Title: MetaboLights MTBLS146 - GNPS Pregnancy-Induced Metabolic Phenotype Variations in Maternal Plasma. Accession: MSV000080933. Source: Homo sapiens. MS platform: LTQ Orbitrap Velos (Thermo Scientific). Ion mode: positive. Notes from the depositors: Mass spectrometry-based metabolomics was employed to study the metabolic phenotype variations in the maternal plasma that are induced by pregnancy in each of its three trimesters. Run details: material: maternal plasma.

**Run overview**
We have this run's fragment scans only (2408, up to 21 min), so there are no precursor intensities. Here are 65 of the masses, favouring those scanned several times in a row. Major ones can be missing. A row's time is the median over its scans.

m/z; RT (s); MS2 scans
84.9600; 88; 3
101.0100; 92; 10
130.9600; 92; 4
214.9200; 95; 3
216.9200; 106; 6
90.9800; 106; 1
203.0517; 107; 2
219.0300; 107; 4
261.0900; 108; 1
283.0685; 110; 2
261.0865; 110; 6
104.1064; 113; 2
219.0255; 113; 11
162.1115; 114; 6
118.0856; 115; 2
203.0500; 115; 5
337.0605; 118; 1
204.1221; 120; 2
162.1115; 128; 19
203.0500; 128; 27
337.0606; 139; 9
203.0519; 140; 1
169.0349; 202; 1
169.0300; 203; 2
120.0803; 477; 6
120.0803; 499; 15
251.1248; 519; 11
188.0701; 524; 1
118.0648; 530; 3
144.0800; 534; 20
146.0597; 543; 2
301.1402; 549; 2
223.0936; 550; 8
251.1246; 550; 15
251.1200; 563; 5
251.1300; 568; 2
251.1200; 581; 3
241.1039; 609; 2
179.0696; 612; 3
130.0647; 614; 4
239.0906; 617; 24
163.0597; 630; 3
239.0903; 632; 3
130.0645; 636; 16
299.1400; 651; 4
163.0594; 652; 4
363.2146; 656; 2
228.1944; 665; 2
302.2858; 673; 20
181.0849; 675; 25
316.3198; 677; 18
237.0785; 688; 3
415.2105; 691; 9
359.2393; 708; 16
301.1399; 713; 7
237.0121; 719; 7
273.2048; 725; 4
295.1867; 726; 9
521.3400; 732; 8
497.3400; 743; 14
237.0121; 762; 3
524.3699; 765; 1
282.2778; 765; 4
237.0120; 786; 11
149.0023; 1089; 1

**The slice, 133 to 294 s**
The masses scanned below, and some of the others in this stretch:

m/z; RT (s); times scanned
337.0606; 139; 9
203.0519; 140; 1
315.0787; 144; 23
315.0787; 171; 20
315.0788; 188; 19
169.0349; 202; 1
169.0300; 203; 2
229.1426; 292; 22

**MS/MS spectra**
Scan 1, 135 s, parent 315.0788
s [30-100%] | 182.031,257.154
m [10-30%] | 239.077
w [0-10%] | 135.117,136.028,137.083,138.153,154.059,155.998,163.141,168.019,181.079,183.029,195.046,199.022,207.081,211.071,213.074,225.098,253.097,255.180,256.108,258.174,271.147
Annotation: Composition C10H16N2NaO8+; not identified further. A better scan would help confirm this. Some main peaks are unassigned, so the spectrum may be mixed.

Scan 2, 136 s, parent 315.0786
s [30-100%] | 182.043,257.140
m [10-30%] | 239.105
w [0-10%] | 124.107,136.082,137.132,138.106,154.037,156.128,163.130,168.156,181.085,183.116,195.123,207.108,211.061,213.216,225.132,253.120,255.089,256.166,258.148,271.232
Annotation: Ion formula probably C10H16N2NaO8+. A better scan would help confirm this. Some main peaks are unassigned, so the spectrum may be mixed.

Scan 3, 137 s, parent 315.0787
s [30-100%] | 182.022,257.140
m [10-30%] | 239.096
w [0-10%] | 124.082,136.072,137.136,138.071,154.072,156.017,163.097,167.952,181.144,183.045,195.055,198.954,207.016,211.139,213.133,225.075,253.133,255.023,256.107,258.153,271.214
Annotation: Composition C10H16N2NaO8+; not identified further. A better scan would help confirm this. Some main peaks are unassigned, so the spectrum may be mixed.

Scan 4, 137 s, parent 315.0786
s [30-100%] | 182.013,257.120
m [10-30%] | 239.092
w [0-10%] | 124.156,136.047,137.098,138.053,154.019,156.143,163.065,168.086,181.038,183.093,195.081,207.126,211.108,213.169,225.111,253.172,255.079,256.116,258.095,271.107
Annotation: Ion formula probably C10H16N2NaO8+. A better scan would help confirm this. Some main peaks are unassigned, so the spectrum may be mixed.

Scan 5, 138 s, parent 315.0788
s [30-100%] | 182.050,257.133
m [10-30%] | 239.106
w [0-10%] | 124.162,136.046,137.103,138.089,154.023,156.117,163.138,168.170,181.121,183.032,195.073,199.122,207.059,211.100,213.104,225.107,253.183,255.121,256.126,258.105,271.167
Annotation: Ion formula probably C10H16N2NaO8+. A better scan would help confirm this. Some main peaks are unassigned, so the spectrum may be mixed.

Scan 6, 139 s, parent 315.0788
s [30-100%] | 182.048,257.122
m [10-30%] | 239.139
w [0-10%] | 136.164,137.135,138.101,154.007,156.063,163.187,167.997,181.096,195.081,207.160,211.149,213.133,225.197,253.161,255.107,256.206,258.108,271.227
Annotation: Ion formula probably C10H16N2NaO8+. A better scan would help confirm this. Some main peaks are unassigned, so the spectrum may be mixed.

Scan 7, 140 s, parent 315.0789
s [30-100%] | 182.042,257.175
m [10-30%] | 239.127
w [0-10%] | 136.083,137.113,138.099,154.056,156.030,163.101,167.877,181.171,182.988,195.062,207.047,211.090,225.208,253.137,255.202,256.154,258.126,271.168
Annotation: Ion formula probably C10H16N2NaO8+. A better scan would help confirm this. Some main peaks are unassigned, so the spectrum may be mixed.

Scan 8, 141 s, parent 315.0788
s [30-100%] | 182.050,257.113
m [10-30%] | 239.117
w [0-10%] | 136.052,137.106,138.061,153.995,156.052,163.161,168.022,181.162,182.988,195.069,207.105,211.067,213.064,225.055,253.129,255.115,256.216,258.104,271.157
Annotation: Composition C10H16N2NaO8+; not identified further. A better scan would help confirm this. Some main peaks are unassigned, so the spectrum may be mixed.

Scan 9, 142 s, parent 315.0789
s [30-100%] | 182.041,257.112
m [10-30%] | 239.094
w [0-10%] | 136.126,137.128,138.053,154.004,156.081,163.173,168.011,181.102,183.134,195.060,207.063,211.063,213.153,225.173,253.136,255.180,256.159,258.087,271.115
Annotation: Ion formula probably C10H16N2NaO8+. A better scan would help confirm this. Some main peaks are unassigned, so the spectrum may be mixed.

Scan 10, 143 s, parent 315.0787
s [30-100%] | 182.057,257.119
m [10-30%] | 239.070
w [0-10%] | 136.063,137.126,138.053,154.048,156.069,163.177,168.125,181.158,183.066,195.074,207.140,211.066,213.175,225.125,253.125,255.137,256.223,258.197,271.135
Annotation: Composition C10H16N2NaO8+; not identified further. A better scan would help confirm this. Some main peaks are unassigned, so the spectrum may be mixed.

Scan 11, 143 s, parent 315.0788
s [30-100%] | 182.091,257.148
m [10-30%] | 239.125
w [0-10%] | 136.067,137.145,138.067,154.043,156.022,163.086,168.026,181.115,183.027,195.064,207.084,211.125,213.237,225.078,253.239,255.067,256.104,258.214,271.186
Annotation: Ion formula probably C10H16N2NaO8+. A better scan would help confirm this. Some main peaks are unassigned, so the spectrum may be mixed.

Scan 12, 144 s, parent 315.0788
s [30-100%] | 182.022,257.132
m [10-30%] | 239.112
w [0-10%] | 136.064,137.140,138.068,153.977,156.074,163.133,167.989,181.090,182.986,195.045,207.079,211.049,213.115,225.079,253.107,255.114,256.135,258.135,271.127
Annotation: Composition C10H16N2NaO8+; not identified further. A better scan would help confirm this. Some main peaks are unassigned, so the spectrum may be mixed.

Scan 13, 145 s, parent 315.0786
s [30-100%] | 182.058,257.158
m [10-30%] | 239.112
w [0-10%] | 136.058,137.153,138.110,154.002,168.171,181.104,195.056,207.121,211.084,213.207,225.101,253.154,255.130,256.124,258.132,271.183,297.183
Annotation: Ion formula probably C10H16N2NaO8+. A better scan would help confirm this. Some main peaks are unassigned, so the spectrum may be mixed.

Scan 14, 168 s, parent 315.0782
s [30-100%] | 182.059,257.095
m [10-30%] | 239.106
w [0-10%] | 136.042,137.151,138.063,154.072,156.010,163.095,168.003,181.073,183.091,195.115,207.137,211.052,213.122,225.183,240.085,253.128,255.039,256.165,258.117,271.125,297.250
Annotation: Composition C10H16N2NaO8+; not identified further. A better scan would help confirm this. Some main peaks are unassigned, so the spectrum may be mixed.

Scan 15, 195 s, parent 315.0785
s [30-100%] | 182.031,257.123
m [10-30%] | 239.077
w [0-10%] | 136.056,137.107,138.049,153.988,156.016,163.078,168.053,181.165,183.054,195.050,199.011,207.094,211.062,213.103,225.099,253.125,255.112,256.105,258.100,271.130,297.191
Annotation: Ion formula probably C10H16N2NaO8+. A better scan would help confirm this. Some main peaks are unassigned, so the spectrum may be mixed.

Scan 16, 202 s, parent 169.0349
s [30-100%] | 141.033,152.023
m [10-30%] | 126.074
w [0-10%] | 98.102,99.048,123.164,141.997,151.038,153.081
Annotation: Ion formula probably C5H5N4O3+. A better scan would help confirm this. Some main peaks are unassigned, so the spectrum may be mixed.

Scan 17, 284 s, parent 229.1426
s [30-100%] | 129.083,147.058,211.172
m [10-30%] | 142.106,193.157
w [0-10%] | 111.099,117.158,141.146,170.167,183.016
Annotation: Ion formula probably C12H21O4+. A better scan would help confirm this. Some main peaks are unassigned, so the spectrum may be mixed.

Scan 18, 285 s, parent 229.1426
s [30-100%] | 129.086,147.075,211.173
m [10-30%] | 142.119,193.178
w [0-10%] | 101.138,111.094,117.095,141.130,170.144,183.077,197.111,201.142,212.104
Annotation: Ion formula probably C12H21O4+. A better scan would help confirm this. Some main peaks are unassigned, so the spectrum may be mixed.

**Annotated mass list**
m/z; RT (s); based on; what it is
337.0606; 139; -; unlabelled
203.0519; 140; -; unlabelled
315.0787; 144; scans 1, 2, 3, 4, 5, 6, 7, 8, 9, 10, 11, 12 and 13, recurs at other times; probably C10H16N2NaO8+ (the spectrum may be mixed) (perhaps background, or a peak's tail)
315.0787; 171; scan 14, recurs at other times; probably C10H16N2NaO8+ (the spectrum may be mixed) (perhaps background, or a peak's tail)
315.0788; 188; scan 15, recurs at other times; tentatively C10H16N2NaO8+ (the spectrum may be mixed) (perhaps background, or a peak's tail)
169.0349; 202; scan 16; tentatively C5H5N4O3+ (the spectrum may be mixed)
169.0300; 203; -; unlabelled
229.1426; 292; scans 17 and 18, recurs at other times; tentatively C12H21O4+ (the spectrum may be mixed) (perhaps background, or a peak's tail)